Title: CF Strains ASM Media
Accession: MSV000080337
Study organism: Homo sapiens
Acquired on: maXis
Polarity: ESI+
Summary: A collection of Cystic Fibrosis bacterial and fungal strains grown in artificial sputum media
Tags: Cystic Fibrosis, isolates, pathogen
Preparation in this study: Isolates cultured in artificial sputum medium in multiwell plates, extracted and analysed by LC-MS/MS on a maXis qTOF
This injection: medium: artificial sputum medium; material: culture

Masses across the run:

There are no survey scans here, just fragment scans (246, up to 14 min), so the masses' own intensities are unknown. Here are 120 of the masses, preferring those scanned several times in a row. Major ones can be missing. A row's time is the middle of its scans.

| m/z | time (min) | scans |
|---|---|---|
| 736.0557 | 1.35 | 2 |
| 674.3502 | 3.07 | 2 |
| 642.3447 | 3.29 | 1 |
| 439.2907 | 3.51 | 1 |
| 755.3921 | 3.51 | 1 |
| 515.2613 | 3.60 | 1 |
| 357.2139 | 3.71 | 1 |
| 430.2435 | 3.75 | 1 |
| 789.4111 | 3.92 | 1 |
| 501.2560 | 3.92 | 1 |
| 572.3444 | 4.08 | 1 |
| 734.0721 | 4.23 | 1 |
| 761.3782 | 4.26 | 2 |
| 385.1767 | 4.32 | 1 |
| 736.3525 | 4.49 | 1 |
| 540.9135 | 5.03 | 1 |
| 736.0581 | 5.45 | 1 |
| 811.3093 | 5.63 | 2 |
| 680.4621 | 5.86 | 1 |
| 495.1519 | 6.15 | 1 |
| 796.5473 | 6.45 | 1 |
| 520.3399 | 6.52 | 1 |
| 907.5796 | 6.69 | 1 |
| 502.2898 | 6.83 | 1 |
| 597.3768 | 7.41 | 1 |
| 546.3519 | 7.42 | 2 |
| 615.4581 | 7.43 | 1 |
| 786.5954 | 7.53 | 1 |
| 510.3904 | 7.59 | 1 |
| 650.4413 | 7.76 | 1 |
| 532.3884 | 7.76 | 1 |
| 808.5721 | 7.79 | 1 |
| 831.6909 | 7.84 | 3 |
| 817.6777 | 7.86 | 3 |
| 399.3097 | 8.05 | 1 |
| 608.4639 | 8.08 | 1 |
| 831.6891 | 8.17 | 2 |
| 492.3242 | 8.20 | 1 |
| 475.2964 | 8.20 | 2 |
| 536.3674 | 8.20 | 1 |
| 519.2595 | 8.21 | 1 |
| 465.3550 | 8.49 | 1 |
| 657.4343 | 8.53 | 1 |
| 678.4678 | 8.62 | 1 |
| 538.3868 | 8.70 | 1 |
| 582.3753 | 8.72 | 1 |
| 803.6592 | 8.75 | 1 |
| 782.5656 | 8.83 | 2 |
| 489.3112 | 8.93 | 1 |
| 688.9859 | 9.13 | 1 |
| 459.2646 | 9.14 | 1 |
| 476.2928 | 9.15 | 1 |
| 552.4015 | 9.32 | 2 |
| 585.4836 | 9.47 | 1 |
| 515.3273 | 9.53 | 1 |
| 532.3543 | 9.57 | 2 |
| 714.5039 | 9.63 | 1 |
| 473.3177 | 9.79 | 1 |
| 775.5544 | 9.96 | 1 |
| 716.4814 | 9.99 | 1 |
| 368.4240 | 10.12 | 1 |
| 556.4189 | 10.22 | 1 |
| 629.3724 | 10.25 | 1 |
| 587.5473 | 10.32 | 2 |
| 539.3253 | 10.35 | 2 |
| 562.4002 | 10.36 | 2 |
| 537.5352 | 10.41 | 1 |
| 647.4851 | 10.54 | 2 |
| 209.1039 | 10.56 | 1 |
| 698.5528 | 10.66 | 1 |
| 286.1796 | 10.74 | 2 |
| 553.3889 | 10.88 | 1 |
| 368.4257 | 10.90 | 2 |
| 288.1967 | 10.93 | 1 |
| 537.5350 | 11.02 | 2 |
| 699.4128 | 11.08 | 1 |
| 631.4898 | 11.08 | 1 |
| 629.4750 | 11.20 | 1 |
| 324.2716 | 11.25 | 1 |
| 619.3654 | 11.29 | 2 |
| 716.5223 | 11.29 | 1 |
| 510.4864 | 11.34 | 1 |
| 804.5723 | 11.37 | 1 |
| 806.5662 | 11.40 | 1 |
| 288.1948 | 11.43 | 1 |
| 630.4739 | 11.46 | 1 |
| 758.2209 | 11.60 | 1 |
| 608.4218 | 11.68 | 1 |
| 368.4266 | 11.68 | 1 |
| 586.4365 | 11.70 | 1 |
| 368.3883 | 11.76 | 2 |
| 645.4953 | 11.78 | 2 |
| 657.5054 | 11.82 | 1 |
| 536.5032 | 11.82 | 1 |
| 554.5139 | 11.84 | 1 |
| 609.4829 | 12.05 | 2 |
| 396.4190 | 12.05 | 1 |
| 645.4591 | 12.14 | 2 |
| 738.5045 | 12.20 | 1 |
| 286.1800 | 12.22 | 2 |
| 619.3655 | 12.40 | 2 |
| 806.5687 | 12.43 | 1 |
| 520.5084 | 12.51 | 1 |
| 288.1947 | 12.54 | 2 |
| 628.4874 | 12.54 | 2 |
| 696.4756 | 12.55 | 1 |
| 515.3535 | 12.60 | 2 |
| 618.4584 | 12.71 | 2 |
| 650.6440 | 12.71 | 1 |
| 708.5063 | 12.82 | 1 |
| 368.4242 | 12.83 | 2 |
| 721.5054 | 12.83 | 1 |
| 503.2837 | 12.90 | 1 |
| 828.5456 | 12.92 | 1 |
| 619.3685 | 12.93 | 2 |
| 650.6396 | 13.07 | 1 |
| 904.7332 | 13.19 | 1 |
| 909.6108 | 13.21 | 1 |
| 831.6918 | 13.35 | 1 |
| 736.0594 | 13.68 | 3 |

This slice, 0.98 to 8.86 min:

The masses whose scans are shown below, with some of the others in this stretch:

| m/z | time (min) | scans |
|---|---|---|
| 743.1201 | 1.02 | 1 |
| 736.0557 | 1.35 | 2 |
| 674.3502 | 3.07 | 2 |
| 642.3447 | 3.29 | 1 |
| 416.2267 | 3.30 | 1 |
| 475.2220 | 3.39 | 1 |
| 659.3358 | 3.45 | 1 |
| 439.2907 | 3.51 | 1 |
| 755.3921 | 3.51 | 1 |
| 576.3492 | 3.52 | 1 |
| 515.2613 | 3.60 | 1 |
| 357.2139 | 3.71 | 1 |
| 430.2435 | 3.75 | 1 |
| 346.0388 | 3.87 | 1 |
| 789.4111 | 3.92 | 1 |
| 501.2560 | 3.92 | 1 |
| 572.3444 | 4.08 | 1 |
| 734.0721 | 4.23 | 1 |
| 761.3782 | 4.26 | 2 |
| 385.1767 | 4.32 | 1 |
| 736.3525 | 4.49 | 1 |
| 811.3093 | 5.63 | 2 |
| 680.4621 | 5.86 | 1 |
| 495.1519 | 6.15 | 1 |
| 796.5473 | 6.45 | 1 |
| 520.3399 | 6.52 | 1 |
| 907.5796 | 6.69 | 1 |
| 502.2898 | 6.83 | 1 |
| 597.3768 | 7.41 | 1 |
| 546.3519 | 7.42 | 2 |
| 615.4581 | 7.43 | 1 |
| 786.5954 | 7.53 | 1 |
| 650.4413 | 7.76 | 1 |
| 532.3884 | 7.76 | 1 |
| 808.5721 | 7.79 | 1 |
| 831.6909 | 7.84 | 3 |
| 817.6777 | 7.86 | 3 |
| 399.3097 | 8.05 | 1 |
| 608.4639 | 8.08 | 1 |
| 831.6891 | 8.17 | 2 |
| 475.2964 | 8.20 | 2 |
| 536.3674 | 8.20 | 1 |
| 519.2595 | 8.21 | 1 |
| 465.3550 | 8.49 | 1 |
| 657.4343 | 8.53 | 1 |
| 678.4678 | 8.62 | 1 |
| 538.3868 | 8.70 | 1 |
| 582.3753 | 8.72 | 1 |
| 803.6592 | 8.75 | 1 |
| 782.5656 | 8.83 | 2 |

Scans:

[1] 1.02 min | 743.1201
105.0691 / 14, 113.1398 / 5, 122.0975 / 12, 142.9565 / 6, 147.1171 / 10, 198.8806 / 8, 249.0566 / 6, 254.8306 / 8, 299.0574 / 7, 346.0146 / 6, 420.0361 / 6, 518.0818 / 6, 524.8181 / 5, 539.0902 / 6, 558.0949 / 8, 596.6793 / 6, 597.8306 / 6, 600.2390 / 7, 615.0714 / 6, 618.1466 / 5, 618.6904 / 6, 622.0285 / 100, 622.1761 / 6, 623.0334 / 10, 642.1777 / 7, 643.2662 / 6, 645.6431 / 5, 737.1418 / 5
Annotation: By mass alone: 147.1171 C11H15+, 122.0975 C8H12N+.

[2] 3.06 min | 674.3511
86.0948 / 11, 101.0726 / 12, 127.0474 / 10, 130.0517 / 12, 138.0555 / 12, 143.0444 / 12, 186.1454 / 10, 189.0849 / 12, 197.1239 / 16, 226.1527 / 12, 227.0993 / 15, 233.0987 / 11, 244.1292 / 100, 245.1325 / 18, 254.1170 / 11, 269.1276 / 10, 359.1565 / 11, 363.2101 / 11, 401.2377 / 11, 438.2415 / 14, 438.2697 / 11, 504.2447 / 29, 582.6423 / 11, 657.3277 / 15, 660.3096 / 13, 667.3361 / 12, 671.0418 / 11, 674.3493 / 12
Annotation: Ion formula probably C32H48N7O9+.
Peaks:
- 674.3493 precursor
- 657.3277 C32H45N6O9+
- 269.1276 C16H17N2O2+
- 233.0987 C6H13N6O4+
- 227.0993 C5H15N4O6+
- 226.1527 C6H20N5O4+
- 197.1239 C5H17N4O4+
- 143.0444 C5H7N2O3+
- 138.0555 C7H8NO2+
Candidates for C32H47N7O9 [M+H]+, with the chance of each:
- CC(N)C(=O)NC(C(=O)N1CCCC1C(=O)NC(Cc1ccc(O)cc1)C(=O)N1CCCC1C(=O)NC(CCC(N)=O)C(=O)O)C(C)C 20%
- other 80%

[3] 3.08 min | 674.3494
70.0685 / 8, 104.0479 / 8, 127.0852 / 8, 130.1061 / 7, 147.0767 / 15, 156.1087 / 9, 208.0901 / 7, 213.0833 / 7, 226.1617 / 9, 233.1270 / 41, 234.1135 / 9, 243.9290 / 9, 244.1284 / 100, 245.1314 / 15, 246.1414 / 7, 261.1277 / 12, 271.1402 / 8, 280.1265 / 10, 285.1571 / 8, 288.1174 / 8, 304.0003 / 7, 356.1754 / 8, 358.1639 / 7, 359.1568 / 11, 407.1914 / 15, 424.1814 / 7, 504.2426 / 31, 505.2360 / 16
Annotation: Ion formula probably C32H48N7O9+.
Peaks:
- 505.2360 C29H33N2O6+
- 285.1571 C12H21N4O4+
- 280.1265 C8H18N5O6+
- 261.1277 C19H17O+
- 244.1284 C10H18N3O4+
- 234.1135 C13H16NO3+
- 213.0833 C4H13N4O6+
- 147.0767 C5H11N2O3+
Candidates for C32H47N7O9 [M+H]+, with the chance of each:
- CC(N)C(=O)NC(C(=O)N1CCCC1C(=O)NC(Cc1ccc(O)cc1)C(=O)N1CCCC1C(=O)NC(CCC(N)=O)C(=O)O)C(C)C 29%
- other 71%

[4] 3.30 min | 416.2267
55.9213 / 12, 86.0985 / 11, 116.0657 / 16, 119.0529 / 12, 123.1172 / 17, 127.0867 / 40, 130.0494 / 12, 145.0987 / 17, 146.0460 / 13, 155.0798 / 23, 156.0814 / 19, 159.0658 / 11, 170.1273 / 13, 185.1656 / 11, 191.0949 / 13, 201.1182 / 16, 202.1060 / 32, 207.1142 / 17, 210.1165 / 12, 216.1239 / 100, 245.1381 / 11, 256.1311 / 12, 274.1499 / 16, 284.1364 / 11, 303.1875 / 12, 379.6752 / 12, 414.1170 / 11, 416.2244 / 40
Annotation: By mass alone: 156.0814 C11H10N+, 123.1172 C9H15+.

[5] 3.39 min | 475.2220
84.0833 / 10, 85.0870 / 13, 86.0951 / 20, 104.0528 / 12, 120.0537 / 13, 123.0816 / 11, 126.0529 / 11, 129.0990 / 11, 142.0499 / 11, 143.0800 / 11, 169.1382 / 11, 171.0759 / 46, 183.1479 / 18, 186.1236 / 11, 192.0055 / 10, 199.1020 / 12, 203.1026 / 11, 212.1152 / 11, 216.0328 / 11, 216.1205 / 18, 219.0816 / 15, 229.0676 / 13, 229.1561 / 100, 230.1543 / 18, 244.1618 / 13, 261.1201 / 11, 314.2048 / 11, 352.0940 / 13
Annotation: By mass alone: 142.0499 C6H8NO3+, 123.0816 C8H11O+.

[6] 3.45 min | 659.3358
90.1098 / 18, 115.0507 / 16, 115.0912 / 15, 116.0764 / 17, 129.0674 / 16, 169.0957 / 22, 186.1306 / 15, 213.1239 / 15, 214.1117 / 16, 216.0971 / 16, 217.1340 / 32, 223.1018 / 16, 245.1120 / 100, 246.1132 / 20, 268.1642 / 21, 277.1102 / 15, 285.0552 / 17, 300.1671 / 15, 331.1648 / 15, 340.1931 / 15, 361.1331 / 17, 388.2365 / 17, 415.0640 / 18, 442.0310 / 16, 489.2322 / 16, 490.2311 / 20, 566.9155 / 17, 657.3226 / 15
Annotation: Ion formula probably C27H47N8O11+. The call may need more than this one scan.
Peaks:
- 217.1340 C13H17N2O+
- 216.0971 C8H14N3O4+
- 213.1239 C10H17N2O3+
- 115.0507 C4H7N2O2+

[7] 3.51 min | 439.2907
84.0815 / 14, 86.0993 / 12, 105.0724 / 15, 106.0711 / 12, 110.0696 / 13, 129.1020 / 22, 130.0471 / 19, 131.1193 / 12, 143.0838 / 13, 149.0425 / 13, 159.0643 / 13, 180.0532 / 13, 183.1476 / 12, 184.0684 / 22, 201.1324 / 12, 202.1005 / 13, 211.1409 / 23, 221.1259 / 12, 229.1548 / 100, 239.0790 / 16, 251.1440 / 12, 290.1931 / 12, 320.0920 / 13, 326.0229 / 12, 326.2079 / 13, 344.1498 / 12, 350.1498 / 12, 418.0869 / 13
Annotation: By mass alone: 84.0815 C5H10N+.

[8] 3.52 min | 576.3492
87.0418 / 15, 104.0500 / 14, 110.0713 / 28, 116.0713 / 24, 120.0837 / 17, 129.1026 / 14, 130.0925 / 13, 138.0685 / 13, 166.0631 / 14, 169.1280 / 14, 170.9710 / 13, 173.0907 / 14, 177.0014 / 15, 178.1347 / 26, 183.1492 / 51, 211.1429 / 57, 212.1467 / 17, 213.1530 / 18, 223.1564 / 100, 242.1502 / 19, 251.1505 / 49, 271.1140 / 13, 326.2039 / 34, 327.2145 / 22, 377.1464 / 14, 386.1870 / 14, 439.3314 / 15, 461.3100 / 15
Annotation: By mass alone: 116.0713 C5H10NO2+, 104.0500 C7H6N+.

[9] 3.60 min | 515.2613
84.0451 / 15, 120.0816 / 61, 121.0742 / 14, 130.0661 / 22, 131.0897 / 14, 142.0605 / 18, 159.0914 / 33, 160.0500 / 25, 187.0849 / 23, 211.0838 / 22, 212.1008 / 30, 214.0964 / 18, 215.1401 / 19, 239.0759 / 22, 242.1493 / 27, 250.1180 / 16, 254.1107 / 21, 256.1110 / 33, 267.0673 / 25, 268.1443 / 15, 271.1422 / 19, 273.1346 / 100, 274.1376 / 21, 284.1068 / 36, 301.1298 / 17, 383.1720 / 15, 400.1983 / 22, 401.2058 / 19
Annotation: Ion formula probably C25H35N6O6+.
Peaks:
- 400.1983 C20H26N5O4+
- 383.1720 C20H23N4O4+
- 301.1298 C15H17N4O3+
- 268.1443 C16H18N3O+
- 256.1110 C19H14N+
- 254.1107 C6H16N5O6+
- 250.1180 C12H16N3O3+
- 242.1493 C11H20N3O3+
- 239.0759 C9H11N4O4+
- 215.1401 C10H19N2O3+
- 160.0500 C8H6N3O+
- 159.0914 C10H11N2+
- 142.0605 C5H8N3O2+
- 130.0661 C9H8N+
- 120.0816 C8H10N+
- 84.0451 C4H6NO+

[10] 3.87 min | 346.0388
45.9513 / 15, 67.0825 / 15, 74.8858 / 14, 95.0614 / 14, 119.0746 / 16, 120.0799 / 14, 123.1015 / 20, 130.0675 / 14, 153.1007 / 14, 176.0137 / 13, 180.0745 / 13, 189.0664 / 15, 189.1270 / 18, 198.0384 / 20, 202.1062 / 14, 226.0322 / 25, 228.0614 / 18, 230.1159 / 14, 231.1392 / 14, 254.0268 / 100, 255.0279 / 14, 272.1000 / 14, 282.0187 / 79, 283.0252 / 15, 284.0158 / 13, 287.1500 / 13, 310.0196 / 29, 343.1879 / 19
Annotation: Losses from the precursor: 2 H2O to 310.0196. By mass alone: 95.0614 C5H7N2+.

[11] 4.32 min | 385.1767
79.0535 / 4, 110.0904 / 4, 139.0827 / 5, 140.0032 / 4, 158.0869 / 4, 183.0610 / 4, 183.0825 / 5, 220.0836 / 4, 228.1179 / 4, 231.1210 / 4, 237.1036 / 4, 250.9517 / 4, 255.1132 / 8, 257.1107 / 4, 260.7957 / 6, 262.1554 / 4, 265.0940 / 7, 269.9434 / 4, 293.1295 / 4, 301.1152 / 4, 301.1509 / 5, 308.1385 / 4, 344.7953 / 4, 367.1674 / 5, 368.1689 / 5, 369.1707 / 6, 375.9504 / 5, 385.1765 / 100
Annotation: Ion formula probably C21H25N2O5+.

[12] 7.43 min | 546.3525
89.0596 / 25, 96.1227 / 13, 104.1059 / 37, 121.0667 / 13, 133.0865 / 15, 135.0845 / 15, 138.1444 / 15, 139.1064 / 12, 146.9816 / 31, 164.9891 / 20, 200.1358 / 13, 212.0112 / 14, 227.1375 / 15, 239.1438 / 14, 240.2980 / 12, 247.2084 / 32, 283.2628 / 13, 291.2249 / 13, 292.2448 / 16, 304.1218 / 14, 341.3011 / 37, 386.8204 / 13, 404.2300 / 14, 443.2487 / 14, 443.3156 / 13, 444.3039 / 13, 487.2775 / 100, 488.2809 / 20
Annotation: A weak lead: LPC 18:0 or its isomer PC O-18:0, C26H54NO7P, [M+Na]+.

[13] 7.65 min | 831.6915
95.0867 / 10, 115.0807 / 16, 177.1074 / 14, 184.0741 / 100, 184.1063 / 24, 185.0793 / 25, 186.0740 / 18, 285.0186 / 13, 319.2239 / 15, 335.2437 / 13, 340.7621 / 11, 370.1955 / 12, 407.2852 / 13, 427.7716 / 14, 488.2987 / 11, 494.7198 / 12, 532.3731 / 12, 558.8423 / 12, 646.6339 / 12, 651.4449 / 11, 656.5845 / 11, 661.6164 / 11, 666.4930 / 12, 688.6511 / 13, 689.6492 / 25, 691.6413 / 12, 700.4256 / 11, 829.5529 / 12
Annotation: Ion formula probably C47H96N2O7P+. This scan alone may not settle the call.

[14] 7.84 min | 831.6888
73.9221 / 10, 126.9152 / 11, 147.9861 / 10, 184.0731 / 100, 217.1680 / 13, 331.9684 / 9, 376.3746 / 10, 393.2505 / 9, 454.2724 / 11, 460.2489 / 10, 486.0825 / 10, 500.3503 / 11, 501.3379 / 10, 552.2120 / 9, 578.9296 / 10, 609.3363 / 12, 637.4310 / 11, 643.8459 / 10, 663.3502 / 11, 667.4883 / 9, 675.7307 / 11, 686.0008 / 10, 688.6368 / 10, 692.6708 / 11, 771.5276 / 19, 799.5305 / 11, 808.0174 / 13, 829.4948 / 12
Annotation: Ion formula probably C47H96N2O7P+. This scan alone may not settle the call.
Peaks:
- 688.6368 C41H87NO4P+
- 184.0731 C5H15NO4P+

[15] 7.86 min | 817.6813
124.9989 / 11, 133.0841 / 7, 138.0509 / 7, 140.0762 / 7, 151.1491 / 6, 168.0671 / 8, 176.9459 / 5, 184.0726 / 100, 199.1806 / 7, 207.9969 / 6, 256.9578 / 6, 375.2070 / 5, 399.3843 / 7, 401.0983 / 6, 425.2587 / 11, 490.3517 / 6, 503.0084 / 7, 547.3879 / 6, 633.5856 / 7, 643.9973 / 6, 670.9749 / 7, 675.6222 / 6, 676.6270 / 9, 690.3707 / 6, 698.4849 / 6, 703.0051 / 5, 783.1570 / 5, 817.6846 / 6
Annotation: Ion formula probably C46H94N2O7P+.
Peaks:
- 817.6846 precursor
- 676.6270 C43H82NO4+
- 633.5856 C41H77O4+
- 547.3879 C28H56N2O6P+
- 199.1806 C11H23N2O+
- 184.0726 C5H15NO4P+
- 151.1491 C11H19+

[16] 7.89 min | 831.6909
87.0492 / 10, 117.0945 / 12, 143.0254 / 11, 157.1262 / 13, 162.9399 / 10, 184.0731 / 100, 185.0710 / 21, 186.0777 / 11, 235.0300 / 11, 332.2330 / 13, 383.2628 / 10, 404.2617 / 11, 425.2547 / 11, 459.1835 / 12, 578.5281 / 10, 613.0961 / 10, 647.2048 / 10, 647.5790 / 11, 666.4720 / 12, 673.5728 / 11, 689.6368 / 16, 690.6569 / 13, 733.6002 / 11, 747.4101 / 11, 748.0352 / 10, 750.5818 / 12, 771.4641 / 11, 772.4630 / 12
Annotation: A weak lead: SM 42:1;O3, C47H95N2O7P, [M+H]+. This scan alone may not settle the call.
Peaks:
- 733.6002 C44H82N2O4P+
- 690.6569 C41H89NO4P+
- 578.5281 C33H73NO4P+
- 332.2330 C17H35NO3P+
- 185.0710 C11H9N2O+
- 184.0731 C5H15NO4P+

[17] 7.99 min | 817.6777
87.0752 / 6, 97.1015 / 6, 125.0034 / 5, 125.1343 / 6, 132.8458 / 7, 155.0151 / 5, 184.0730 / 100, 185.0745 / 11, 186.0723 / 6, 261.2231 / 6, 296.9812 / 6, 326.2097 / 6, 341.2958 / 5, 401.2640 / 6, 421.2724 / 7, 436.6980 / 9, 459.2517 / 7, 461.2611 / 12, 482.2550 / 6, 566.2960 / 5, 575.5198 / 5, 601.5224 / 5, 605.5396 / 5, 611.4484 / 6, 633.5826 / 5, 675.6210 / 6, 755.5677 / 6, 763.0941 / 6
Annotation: Ion formula probably C46H94N2O7P+. Class: Glycerophospholipids.
Peaks:
- 261.2231 C18H29O+
- 184.0730 C5H15NO4P+
- 97.1015 C7H13+

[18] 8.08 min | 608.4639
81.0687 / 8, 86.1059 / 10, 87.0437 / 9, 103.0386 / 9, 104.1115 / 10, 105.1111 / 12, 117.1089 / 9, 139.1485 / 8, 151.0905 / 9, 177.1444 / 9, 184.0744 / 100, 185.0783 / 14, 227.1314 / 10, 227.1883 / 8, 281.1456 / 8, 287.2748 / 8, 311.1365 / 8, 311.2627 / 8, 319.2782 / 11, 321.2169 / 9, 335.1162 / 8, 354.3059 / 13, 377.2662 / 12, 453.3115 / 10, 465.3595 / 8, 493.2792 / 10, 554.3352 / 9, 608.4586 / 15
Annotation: Ion C32H67NO7P+, likely [M+H]+ of C32H66NO7P; structure open. Class: Glycerophospholipids.
Peaks:
- 608.4586 precursor
- 321.2169 C16H34O4P+
- 287.2748 C21H35+
- 139.1485 C10H19+
- 103.0386 C4H7O3+
- 87.0437 C4H7O2+
- 81.0687 C6H9+

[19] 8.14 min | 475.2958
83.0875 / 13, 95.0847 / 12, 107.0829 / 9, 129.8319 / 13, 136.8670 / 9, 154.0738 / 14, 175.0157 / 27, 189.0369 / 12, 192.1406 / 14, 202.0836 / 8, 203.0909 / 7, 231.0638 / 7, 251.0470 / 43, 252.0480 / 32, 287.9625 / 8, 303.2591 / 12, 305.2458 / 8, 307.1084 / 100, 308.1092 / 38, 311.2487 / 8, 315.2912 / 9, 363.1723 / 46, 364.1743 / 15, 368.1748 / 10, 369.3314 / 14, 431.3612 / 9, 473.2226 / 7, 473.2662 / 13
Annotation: Ion C28H44O4P+, likely [M+H]+ of C28H43O4P; structure open. This scan alone may not settle the call.
Peaks:
- 363.1723 C20H28O4P+
- 307.1084 C16H20O4P+
- 251.0470 C12H12O4P+
- 175.0157 C6H8O4P+
- 95.0847 C7H11+
Candidates for C28H43O4P [M+H]+, with the chance of each:
- bis(4-tert-butylphenyl) 2-ethylhexyl phosphate, CCCCC(CC)COP(=O)(Oc1ccc(C(C)(C)C)cc1)Oc1ccc(C(C)(C)C)cc1 21%
- CC(C)(C)CC(C)(C)c1ccc(OP(=O)(O)Oc2ccc(C(C)(C)CC(C)(C)C)cc2)cc1 19%
- bis(2,4-ditert-butylphenyl) hydrogen phosphate, CC(C)(C)c1ccc(OP(=O)(O)Oc2ccc(C(C)(C)C)cc2C(C)(C)C)c(C(C)(C)C)c1 4%
- other 56%

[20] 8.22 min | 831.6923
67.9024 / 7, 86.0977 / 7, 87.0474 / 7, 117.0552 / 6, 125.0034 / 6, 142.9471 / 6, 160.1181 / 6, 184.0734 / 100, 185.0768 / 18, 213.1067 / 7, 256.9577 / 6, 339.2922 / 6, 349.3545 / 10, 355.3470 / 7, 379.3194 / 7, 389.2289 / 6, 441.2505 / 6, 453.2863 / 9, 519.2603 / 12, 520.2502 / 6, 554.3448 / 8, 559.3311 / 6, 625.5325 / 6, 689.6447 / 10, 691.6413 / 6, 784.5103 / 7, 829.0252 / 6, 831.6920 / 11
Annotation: Ion C47H96N2O7P+, likely [M+NH4]+ of C47H92NO7P; structure open.
Peaks:
- 831.6920 precursor
- 691.6413 C41H88O5P+
- 184.0734 C5H15NO4P+
- 117.0552 C5H9O3+
- 86.0977 C5H12N+

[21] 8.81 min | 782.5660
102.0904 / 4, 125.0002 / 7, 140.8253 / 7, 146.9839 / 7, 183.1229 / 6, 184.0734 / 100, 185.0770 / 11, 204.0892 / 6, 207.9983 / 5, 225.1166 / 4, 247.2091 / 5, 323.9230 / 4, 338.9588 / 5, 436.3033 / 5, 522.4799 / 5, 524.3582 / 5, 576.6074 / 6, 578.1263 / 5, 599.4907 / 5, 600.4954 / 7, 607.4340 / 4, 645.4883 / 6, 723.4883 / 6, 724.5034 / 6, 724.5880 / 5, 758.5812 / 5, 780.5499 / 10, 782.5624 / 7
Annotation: Ion C44H81NO8P+, likely [M+H]+ of C44H80NO8P; structure open.
Peaks:
- 782.5624 precursor
- 607.4340 C32H64O8P+
- 576.6074 C39H78NO+
- 184.0734 C5H15NO4P+
- 146.9839 C4H4O4P+
- 125.0002 C2H6O4P+
- 102.0904 C5H12NO+

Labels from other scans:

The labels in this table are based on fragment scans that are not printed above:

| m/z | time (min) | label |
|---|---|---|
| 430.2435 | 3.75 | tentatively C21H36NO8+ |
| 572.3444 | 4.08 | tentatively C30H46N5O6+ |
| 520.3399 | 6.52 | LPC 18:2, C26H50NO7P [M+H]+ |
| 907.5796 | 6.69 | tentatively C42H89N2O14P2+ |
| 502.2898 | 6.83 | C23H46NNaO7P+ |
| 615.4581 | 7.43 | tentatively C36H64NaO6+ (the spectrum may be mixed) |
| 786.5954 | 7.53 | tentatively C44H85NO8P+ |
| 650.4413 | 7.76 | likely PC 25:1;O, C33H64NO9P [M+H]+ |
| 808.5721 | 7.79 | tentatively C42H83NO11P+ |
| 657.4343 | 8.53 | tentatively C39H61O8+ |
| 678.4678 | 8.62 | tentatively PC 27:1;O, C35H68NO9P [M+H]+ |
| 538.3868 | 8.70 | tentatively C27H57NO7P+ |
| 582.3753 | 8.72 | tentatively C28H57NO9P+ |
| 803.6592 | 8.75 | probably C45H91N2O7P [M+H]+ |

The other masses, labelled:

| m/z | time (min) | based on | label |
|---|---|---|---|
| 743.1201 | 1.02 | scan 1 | unknown |
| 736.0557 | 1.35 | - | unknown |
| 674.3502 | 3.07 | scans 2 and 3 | tentatively C32H48N7O9+ |
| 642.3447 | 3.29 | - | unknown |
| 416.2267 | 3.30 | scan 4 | unknown |
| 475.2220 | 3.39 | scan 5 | unknown |
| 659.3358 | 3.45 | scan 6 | tentatively C27H47N8O11+ |
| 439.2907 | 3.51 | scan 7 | unknown |
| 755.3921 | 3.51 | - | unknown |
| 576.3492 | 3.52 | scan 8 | unknown |
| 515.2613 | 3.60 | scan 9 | tentatively C25H35N6O6+ |
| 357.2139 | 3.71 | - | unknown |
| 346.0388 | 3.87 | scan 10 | unknown |
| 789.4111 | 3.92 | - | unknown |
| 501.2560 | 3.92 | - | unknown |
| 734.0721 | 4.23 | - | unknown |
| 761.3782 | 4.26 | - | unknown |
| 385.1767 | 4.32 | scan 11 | tentatively C21H25N2O5+ |
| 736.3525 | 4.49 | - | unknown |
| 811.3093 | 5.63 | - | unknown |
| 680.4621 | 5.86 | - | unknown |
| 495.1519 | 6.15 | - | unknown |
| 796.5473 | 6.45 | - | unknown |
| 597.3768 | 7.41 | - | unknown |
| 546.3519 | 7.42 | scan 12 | tentatively LPC 18:0 or its isomer PC O-18:0, C26H54NO7P [M+Na]+ |
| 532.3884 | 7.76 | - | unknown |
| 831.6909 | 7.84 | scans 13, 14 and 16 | tentatively SM 42:1;O3, C47H95N2O7P [M+H]+ |
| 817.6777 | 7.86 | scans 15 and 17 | tentatively C46H94N2O7P+ |
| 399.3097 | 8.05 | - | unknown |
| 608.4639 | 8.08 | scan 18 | probably C32H66NO7P [M+H]+ |
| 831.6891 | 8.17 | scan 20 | probably C47H92NO7P [M+NH4]+ |
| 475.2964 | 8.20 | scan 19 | probably C28H43O4P [M+H]+ |
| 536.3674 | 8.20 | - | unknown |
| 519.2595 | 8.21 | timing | probably [M+2Na-H]+ of the molecule that gives 475.2964 (C28H43O4P) |
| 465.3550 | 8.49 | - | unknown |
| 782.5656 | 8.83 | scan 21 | probably C44H80NO8P [M+H]+ |

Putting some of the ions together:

- At 8.20 min, 2 masses probably come from one molecule, C28H43O4P: 475.2964 [M+H]+ and 519.2595 [M+2Na-H]+.